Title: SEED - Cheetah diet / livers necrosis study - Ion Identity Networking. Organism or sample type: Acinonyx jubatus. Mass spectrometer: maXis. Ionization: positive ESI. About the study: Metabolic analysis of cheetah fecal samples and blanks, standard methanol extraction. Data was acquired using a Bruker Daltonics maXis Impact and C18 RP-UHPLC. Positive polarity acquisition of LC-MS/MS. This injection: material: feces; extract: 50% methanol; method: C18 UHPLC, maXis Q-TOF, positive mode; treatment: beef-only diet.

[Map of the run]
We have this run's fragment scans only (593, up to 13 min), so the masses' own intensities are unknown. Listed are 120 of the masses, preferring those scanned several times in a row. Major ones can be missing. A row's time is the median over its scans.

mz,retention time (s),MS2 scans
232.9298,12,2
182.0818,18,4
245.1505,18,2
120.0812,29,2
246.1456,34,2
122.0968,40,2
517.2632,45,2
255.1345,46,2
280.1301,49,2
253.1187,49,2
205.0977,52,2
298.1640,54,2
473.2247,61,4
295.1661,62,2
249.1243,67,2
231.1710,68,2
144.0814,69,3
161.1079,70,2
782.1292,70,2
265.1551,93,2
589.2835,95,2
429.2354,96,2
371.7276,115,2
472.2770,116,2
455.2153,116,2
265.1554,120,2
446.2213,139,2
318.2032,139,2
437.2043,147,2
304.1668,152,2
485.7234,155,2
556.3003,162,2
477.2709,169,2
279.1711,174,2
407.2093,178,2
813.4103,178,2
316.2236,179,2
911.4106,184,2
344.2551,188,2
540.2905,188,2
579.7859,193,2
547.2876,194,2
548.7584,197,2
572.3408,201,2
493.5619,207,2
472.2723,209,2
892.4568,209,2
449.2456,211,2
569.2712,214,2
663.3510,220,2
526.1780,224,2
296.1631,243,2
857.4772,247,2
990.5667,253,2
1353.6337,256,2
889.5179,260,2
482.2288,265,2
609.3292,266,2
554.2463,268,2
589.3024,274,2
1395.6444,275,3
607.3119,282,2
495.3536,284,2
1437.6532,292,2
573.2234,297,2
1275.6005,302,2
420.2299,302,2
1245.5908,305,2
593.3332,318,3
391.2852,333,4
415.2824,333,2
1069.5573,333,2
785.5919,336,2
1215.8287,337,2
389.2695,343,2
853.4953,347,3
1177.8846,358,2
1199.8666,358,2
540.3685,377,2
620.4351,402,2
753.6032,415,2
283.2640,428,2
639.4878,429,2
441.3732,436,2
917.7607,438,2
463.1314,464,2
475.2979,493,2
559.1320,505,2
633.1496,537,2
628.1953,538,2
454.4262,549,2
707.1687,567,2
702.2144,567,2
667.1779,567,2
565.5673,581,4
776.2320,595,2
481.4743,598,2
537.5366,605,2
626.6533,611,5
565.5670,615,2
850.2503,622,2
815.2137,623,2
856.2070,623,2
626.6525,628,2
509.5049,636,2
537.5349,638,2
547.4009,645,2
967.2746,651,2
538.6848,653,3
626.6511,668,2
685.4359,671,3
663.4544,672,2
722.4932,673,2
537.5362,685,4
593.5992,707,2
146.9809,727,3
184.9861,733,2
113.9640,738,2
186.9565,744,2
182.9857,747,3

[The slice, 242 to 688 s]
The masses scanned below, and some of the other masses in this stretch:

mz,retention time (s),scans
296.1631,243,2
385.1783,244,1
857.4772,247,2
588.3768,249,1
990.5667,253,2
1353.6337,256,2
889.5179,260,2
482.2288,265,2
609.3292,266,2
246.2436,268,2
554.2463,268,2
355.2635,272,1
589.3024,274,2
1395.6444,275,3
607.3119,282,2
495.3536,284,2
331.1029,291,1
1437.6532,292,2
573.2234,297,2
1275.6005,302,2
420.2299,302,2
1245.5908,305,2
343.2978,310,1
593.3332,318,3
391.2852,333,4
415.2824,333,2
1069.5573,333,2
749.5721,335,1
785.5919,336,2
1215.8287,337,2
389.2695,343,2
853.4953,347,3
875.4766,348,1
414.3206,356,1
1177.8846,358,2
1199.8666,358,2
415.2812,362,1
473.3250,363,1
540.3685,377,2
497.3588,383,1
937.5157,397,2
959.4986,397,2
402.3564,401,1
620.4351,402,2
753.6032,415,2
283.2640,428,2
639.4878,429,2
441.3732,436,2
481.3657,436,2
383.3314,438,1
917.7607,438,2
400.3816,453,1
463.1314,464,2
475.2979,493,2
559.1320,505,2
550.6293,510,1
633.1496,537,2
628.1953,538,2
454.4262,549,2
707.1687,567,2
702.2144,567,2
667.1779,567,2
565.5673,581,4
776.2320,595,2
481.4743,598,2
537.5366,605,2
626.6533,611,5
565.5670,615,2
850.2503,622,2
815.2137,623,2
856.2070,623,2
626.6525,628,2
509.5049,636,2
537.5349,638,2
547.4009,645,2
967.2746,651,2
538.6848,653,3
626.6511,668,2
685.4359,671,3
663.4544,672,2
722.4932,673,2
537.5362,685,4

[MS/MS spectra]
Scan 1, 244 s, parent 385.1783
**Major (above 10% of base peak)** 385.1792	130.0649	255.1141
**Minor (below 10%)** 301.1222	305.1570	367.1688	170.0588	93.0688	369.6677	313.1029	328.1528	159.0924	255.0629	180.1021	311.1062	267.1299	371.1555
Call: Precursor loses H2O to 367.1688. Low-mass fragments fit 159.0924 C10H11N2+, 130.0649 C9H8N+.

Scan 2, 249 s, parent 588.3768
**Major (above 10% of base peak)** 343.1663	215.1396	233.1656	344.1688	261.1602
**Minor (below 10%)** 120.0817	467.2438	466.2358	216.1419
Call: Ion C31H50N5O6+, likely [M+H]+ of C31H49N5O6; structure open. (p = 0.94). Likely class: Polypeptides.
Peak formulas, by exact mass:
120.0817 C8H10N+
215.1396 C10H19N2O3+
233.1656 C14H21N2O+
261.1602 C15H21N2O2+
343.1663 C19H23N2O4+
Structure candidates for C31H49N5O6 [M+H]+, most likely first:
CCC(C)C(NC(=O)C(N)Cc1ccccc1)C(=O)NC(C(=O)N1CCCC1C(=O)NC(C(=O)O)C(C)C)C(C)CC (in silico) 7%
CC(C)CC(NC(=O)C(N)Cc1ccccc1)C(=O)NC(CC(C)C)C(=O)N1CCCC1C(=O)NC(C(=O)O)C(C)C (in silico) 5%
other 88%

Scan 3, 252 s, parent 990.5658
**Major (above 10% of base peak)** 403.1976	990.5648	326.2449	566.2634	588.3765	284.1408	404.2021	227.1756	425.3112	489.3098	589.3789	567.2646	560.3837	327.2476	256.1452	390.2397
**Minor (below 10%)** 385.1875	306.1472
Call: Ion formula probably C51H76N9O11+. (p = 0.67).
Peak formulas, by exact mass:
227.1756 C12H23N2O2+
256.1452 C15H18N3O+
284.1408 C16H18N3O2+
326.2449 C17H32N3O3+
990.5648 precursor

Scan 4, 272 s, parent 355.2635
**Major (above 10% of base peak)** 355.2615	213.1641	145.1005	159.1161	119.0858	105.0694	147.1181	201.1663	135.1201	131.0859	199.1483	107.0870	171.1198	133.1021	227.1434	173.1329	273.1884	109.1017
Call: Low-mass fragments fit 173.1329 C13H17+, 147.1181 C11H15+, 133.1021 C10H13+, 131.0859 C10H11+, 119.0858 C9H11+, 109.1017 C8H13+, 105.0694 C8H9+.

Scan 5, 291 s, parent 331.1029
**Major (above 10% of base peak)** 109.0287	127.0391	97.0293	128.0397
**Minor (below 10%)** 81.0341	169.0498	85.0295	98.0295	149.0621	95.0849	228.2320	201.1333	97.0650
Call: The ion is C14H19O9+. (p = 1.00). Likely class: Carboxylic acids and derivatives.
Peak formulas, by exact mass:
81.0341 C5H5O+
85.0295 C4H5O2+
95.0849 C7H11+
97.0293 C5H5O2+
97.0650 C6H9O+
109.0287 C6H5O2+
127.0391 C6H7O3+
169.0498 C8H9O4+

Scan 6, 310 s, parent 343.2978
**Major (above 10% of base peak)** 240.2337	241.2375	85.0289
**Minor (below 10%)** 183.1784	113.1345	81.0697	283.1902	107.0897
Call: [M]+ of C19H39N2O3: Lauramidopropyl betaine, CCCCCCCCCCCC(=O)NCCC[N+](C)(C)CC(=O)[O-], or an isomer much like it. (p = 0.97). Likely class: Carboxylic acids and derivatives.
Peak formulas, by exact mass:
81.0697 C6H9+
85.0289 C4H5O2+
240.2337 C15H30NO+

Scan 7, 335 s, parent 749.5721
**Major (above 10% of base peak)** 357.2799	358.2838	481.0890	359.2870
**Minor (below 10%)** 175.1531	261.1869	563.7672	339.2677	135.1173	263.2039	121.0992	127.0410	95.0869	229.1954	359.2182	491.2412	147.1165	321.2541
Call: Ion formula probably C48H77O6+. (p = 0.80).
Peak formulas, by exact mass:
135.1173 C10H15+
147.1165 C11H15+
229.1954 C17H25+
261.1869 C17H25O2+
339.2677 C24H35O+
357.2799 C24H37O2+

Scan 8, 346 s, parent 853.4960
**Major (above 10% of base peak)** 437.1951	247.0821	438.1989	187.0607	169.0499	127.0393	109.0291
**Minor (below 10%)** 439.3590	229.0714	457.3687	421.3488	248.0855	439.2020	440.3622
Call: Ion C45H73O15+, likely [M+H]+ of C45H72O15; structure open. (p = 0.82). Likely class: Prenol lipids.
Peak formulas, by exact mass:
109.0291 C6H5O2+
127.0393 C6H7O3+
169.0499 C8H9O4+
187.0607 C8H11O5+
229.0714 C10H13O6+
247.0821 C10H15O7+
421.3488 C30H45O+
437.1951 C26H29O6+
439.3590 C30H47O2+
457.3687 C30H49O3+

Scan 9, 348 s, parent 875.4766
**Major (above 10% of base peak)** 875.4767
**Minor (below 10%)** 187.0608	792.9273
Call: Appears at about the same time as scan 8, and together they fit one molecule, C45H72O15, as [M+H]+ there and [M+Na]+ here. The ion is then C45H72NaO15+.
Peak formulas, by exact mass:
187.0608 C8H11O5+
875.4767 precursor

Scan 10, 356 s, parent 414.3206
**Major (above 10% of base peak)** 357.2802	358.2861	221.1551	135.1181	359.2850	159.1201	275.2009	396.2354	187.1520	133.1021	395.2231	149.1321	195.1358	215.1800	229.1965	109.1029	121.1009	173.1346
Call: Ion formula probably C23H44NO5+. This scan alone may not settle the call. Much of the strong signal is not assigned to this ion.

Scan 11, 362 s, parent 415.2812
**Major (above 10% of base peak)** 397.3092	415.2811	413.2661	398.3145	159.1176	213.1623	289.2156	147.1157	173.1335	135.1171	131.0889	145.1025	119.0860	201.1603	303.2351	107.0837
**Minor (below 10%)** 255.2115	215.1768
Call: The ion is C24H40NaO4+. Possibly formed in the source.

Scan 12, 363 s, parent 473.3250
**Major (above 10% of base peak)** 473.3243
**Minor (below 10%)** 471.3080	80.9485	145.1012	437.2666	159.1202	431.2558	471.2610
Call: Ion formula probably C27H46NaO5+. This scan alone may not settle the call.

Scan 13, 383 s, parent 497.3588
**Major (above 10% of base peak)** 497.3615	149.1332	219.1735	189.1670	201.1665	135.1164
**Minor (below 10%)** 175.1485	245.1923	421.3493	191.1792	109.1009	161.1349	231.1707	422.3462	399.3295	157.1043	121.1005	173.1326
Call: Ion formula probably C30H50NaO4+. This scan alone may not settle the call. (p = 0.74).
Peak formulas, by exact mass:
109.1009 C8H13+
135.1164 C10H15+
149.1332 C11H17+
173.1326 C13H17+
175.1485 C13H19+
191.1792 C14H23+
219.1735 C13H24NaO+
421.3493 C30H45O+
497.3615 precursor

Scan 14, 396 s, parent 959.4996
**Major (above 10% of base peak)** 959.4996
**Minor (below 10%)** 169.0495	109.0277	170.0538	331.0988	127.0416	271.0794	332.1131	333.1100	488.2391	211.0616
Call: Ion C49H76NaO17+, likely [M+Na]+ of C49H76O17; structure open. This ion alone may not settle the call. (p = 0.92).
Peak formulas, by exact mass:
169.0495 C8H9O4+
211.0616 C10H11O5+
271.0794 C10H16NaO7+
331.0988 C21H15O4+
332.1131 C14H20O9+•
333.1100 C19H18NaO4+
959.4996 precursor

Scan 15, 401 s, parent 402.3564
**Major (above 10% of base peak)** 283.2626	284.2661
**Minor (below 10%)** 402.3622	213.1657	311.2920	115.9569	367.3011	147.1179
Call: Ion formula probably C23H48NO4+. (p = 0.80).
Peak formulas, by exact mass:
147.1179 C11H15+
283.2626 C18H35O2+
402.3622 precursor

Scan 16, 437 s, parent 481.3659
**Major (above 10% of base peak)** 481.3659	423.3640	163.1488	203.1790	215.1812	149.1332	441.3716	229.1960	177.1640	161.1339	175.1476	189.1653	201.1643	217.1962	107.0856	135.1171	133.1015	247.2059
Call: Ion C30H50NaO3+, likely [M+Na]+ of C30H50O3; structure open. (p = 0.87).
Peak formulas, by exact mass:
107.0856 C8H11+
133.1015 C10H13+
135.1171 C10H15+
149.1332 C11H17+
161.1339 C12H17+
163.1488 C12H19+
177.1640 C13H21+
189.1653 C14H21+
201.1643 C15H21+
203.1790 C15H23+
215.1812 C16H23+
217.1962 C16H25+
229.1960 C17H25+
247.2059 C17H27O+
423.3640 C30H47O+
481.3659 precursor

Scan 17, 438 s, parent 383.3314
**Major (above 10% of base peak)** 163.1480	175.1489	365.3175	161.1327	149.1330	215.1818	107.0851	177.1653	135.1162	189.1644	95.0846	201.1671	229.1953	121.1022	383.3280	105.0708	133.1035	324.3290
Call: The ion is C27H43O+. (p = 1.00). Likely class: Steroids and steroid derivatives.
Peak formulas, by exact mass:
105.0708 C8H9+
107.0851 C8H11+
121.1022 C9H13+
149.1330 C11H17+
161.1327 C12H17+
163.1480 C12H19+
175.1489 C13H19+
177.1653 C13H21+
189.1644 C14H21+
229.1953 C17H25+
383.3280 precursor

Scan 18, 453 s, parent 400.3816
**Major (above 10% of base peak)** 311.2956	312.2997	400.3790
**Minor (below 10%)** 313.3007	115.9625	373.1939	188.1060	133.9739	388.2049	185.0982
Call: The ion is C24H50NO3+. This scan alone may not settle the call. (p = 0.97).
Peak formulas, by exact mass:
311.2956 C20H39O2+ (loss of C4H11NO)
400.3790 precursor

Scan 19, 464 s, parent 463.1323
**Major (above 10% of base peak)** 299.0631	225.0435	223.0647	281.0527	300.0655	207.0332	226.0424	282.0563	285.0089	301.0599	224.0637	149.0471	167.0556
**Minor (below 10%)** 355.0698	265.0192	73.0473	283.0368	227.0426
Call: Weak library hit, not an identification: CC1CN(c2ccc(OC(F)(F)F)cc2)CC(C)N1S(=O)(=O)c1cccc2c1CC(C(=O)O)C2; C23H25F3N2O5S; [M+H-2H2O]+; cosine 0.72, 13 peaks.

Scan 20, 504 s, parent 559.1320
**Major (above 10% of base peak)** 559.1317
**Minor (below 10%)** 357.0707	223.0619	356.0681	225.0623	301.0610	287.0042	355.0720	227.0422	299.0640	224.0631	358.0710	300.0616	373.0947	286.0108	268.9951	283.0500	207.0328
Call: Reads as siloxane background ion. This scan alone may not settle the call. (p = 0.93)

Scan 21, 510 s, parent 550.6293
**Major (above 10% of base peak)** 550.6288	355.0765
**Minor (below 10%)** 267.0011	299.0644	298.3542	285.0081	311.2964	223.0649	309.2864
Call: Reads as siloxane background ion. (p = 0.95)

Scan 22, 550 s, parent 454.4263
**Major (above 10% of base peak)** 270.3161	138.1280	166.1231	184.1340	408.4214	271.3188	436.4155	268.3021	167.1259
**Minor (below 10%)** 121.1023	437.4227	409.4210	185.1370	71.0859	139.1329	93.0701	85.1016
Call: Tentatively 10-(octadecylamino)-10-oxodecanoic acid, CCCCCCCCCCCCCCCCCCNC(=O)CCCCCCCCC(=O)O or a related isomer (C28H55NO3, [M+H]+). (p = 0.69). Likely class: Fatty Acyls.
Peak formulas, by exact mass:
71.0859 C5H11+
121.1023 C9H13+
138.1280 C9H16N+
166.1231 C10H16NO+
184.1340 C10H18NO2+
268.3021 C18H38N+
270.3161 C18H40N+
408.4214 C27H54NO+ (loss of CH2O2)
436.4155 C28H54NO2+ (loss of H2O)

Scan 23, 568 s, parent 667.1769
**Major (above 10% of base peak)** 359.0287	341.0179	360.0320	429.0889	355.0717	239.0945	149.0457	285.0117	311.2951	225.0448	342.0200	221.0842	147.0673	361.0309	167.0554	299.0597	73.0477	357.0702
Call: Reads as siloxane background ion. (p = 0.95)

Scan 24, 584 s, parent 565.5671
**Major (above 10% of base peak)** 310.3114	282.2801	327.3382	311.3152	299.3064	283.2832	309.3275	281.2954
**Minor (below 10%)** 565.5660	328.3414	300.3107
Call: Likely N-[2-(hexadecanoylamino)ethyl]octadecanamide, CCCCCCCCCCCCCCCCCC(=O)NCCNC(=O)CCCCCCCCCCCCCCC or a close isomer (C36H72N2O2, [M+H]+). (p = 0.73). Likely class: Fatty Acyls.
Peak formulas, by exact mass:
281.2954 C18H37N2+
282.2801 C18H36NO+
299.3064 C18H39N2O+
309.3275 C20H41N2+
310.3114 C20H40NO+
327.3382 C20H43N2O+
565.5660 precursor

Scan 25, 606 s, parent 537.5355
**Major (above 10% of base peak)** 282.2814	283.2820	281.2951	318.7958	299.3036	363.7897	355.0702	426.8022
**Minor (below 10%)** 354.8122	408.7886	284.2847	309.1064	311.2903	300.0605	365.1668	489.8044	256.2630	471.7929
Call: Tentatively N-[2-(hexadecanoylamino)ethyl]hexadecanamide, CCCCCCCCCCCCCCCC(=O)NCCNC(=O)CCCCCCCCCCCCCCC or a related isomer (C34H68N2O2, [M+H]+). (p = 0.63). Likely class: Fatty Acyls.
Peak formulas, by exact mass:
256.2630 C16H34NO+
281.2951 C18H37N2+
282.2814 C18H36NO+

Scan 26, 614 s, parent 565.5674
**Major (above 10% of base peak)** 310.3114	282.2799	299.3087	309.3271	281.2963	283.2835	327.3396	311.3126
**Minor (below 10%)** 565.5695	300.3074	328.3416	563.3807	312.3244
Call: Likely N-[2-(hexadecanoylamino)ethyl]octadecanamide, CCCCCCCCCCCCCCCCCC(=O)NCCNC(=O)CCCCCCCCCCCCCCC or a close isomer (C36H72N2O2, [M+H]+). (p = 0.73). Likely class: Fatty Acyls.
Peak formulas, by exact mass:
281.2963 C18H37N2+
282.2799 C18H36NO+
309.3271 C20H41N2+
310.3114 C20H40NO+
327.3396 C20H43N2O+
565.5695 precursor

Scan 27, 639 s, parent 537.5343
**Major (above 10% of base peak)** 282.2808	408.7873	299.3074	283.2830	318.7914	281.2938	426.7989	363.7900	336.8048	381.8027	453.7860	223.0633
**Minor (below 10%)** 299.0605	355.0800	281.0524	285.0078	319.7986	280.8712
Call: Tentatively N-[2-(hexadecanoylamino)ethyl]hexadecanamide, CCCCCCCCCCCCCCCC(=O)NCCNC(=O)CCCCCCCCCCCCCCC or a related isomer (C34H68N2O2, [M+H]+).

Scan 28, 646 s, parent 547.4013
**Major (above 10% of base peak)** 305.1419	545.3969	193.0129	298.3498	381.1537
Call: The ion is C33H55O6+. This scan alone may not settle the call. Much of the strong signal is not assigned to this ion.

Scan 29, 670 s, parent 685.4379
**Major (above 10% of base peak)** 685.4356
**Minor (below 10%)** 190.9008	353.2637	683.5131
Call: The ion is C42H63NaO4P+. This ion alone may not settle the call.

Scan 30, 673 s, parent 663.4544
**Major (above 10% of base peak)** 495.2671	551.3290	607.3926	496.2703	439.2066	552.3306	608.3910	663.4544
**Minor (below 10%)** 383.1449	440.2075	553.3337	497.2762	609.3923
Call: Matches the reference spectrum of Tris(2,4-di-tert-butylphenyl)phosphate. Formula C42H63O4P, ion [M+H]+, structure CC(C)(C)c1ccc(OP(=O)(Oc2ccc(C(C)(C)C)cc2C(C)(C)C)Oc2ccc(C(C)(C)C)cc2C(C)(C)C)c(C(C)(C)C)c1. (Organic acids and derivatives / Organic phosphoric acids and derivatives).
Peak formulas, by exact mass:
439.2066 C26H32O4P+
495.2671 C30H40O4P+
551.3290 C34H48O4P+
607.3926 C38H56O4P+ (loss of C4H8)
663.4544 precursor

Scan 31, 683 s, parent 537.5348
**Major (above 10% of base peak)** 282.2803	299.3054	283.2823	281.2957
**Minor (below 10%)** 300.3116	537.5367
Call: Tentatively N-[2-(hexadecanoylamino)ethyl]hexadecanamide, CCCCCCCCCCCCCCCC(=O)NCCNC(=O)CCCCCCCCCCCCCCC or a related isomer (C34H68N2O2, [M+H]+). (p = 0.68). Likely class: Fatty Acyls.
Peak formulas, by exact mass:
281.2957 C18H37N2+
282.2803 C18H36NO+
299.3054 C18H39N2O+
537.5367 precursor

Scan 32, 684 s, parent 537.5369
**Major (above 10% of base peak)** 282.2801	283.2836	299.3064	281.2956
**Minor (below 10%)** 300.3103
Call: Tentatively N-[2-(hexadecanoylamino)ethyl]hexadecanamide, CCCCCCCCCCCCCCCC(=O)NCCNC(=O)CCCCCCCCCCCCCCC or a related isomer (C34H68N2O2, [M+H]+). (p = 0.68). Likely class: Fatty Acyls.
Peak formulas, by exact mass:
281.2956 C18H37N2+
282.2801 C18H36NO+
299.3064 C18H39N2O+

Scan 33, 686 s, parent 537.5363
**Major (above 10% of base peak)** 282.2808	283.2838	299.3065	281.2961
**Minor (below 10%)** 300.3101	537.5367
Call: Tentatively N-[2-(hexadecanoylamino)ethyl]hexadecanamide, CCCCCCCCCCCCCCCC(=O)NCCNC(=O)CCCCCCCCCCCCCCC or a related isomer (C34H68N2O2, [M+H]+). (p = 0.68). Likely class: Fatty Acyls.
Peak formulas, by exact mass:
281.2961 C18H37N2+
282.2808 C18H36NO+
299.3065 C18H39N2O+
537.5367 precursor

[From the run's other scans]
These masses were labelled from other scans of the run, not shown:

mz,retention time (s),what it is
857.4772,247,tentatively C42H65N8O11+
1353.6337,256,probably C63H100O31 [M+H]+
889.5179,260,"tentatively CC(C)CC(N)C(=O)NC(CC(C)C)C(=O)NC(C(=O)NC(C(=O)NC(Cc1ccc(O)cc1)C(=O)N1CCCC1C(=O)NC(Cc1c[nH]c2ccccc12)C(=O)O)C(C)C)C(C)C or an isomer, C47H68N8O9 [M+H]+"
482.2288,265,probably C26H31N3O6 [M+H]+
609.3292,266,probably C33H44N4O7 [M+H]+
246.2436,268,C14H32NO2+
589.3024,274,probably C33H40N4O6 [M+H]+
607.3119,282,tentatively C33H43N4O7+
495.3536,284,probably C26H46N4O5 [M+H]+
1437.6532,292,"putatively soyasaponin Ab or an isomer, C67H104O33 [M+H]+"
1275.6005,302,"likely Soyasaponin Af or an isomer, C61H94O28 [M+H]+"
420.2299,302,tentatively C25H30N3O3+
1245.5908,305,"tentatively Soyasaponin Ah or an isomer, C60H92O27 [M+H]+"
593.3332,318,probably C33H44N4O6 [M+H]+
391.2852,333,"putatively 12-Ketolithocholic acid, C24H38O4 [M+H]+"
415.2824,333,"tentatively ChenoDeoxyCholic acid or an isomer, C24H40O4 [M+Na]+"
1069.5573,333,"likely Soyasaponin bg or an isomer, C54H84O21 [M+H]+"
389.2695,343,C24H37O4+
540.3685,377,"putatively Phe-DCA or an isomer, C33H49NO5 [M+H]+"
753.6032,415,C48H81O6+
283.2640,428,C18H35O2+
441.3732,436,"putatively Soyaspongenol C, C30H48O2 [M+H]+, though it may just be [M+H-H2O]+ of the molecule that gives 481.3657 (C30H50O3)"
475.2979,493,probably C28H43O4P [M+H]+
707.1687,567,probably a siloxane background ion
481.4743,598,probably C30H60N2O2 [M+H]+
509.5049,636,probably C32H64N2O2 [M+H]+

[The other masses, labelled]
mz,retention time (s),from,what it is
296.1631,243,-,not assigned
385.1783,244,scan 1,not assigned
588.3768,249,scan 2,probably C31H49N5O6 [M+H]+
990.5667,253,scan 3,tentatively C51H76N9O11+
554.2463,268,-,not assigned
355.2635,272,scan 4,not assigned
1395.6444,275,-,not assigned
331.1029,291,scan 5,C14H19O9+
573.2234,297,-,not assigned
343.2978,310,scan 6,"Lauramidopropyl betaine or an isomer, C19H39N2O3 [M]+, usually a lab contaminant"
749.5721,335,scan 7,tentatively C48H77O6+
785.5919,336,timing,probably [2M+H]+ of the molecule that gives 415.2824 (tentatively ChenoDeoxyCholic acid or an isomer)
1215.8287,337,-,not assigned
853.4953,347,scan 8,probably C45H72O15 [M+H]+
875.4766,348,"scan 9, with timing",probably [M+Na]+ of the molecule that gives 853.4953 (C45H72O15)
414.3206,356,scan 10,tentatively C23H44NO5+ (the spectrum may be mixed)
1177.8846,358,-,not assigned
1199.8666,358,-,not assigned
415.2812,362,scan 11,probably C24H40NaO4+
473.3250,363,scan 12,tentatively C27H46NaO5+
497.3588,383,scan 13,tentatively C30H50NaO4+
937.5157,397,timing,probably [M+H]+ of the molecule that gives 959.4986 (C49H76O17)
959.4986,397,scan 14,probably C49H76O17 [M+Na]+
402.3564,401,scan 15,tentatively C23H48NO4+
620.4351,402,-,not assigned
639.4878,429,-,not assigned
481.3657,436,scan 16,probably C30H50O3 [M+Na]+
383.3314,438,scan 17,C27H43O+
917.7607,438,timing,probably [2M+H]+ of the molecule that gives 481.3657 (C30H50O3)
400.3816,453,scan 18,probably C24H50NO3+
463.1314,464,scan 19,not assigned
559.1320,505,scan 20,probably a siloxane background ion
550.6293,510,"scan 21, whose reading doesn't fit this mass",not assigned
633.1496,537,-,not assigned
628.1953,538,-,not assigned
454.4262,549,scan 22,"tentatively 10-(octadecylamino)-10-oxodecanoic acid or an isomer, C28H55NO3 [M+H]+, usually a lab contaminant"
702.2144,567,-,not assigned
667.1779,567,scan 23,probably a siloxane background ion
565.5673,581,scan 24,"likely N-[2-(hexadecanoylamino)ethyl]octadecanamide or an isomer, C36H72N2O2 [M+H]+, usually a lab contaminant"
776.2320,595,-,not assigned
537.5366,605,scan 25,"tentatively N-[2-(hexadecanoylamino)ethyl]hexadecanamide or an isomer, C34H68N2O2 [M+H]+, usually a lab contaminant"
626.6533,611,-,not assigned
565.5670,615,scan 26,"likely N-[2-(hexadecanoylamino)ethyl]octadecanamide or an isomer, C36H72N2O2 [M+H]+, usually a lab contaminant"
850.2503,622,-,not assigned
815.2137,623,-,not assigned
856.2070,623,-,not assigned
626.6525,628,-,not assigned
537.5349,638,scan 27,"tentatively N-[2-(hexadecanoylamino)ethyl]hexadecanamide or an isomer, C34H68N2O2 [M+H]+, usually a lab contaminant"
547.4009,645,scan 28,probably C33H55O6+ (the spectrum may be mixed)
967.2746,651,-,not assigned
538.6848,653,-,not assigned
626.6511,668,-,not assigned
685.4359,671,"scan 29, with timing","probably [M+Na]+ of the molecule that gives 663.4544 (putatively Tris(2,4-di-tert-butylphenyl)phosphate), usually a lab contaminant"
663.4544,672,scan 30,"putatively Tris(2,4-di-tert-butylphenyl)phosphate, C42H63O4P [M+H]+, usually a lab contaminant"
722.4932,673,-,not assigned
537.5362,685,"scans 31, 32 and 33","tentatively N-[2-(hexadecanoylamino)ethyl]hexadecanamide or an isomer, C34H68N2O2 [M+H]+, usually a lab contaminant"

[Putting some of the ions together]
- At 333 s, 2 masses probably come from one molecule, tentatively ChenoDeoxyCholic acid or an isomer (C24H40O4): 415.2824 [M+Na]+ and 785.5919 [2M+H]+.
- At 347 s, 2 masses probably come from one molecule, C45H72O15: 853.4953 [M+H]+ and 875.4766 [M+Na]+.
- At 397 s, 2 masses probably come from one molecule, C49H76O17: 959.4986 [M+Na]+ and 937.5157 [M+H]+.
- At 436 s, 2 masses probably come from one molecule, C30H50O3: 481.3657 [M+Na]+ and 917.7607 [2M+H]+.
- At 672 s, 2 masses probably come from one molecule, putatively Tris(2,4-di-tert-butylphenyl)phosphate (C42H63O4P), usually a lab contaminant: 663.4544 [M+H]+ and 685.4359 [M+Na]+.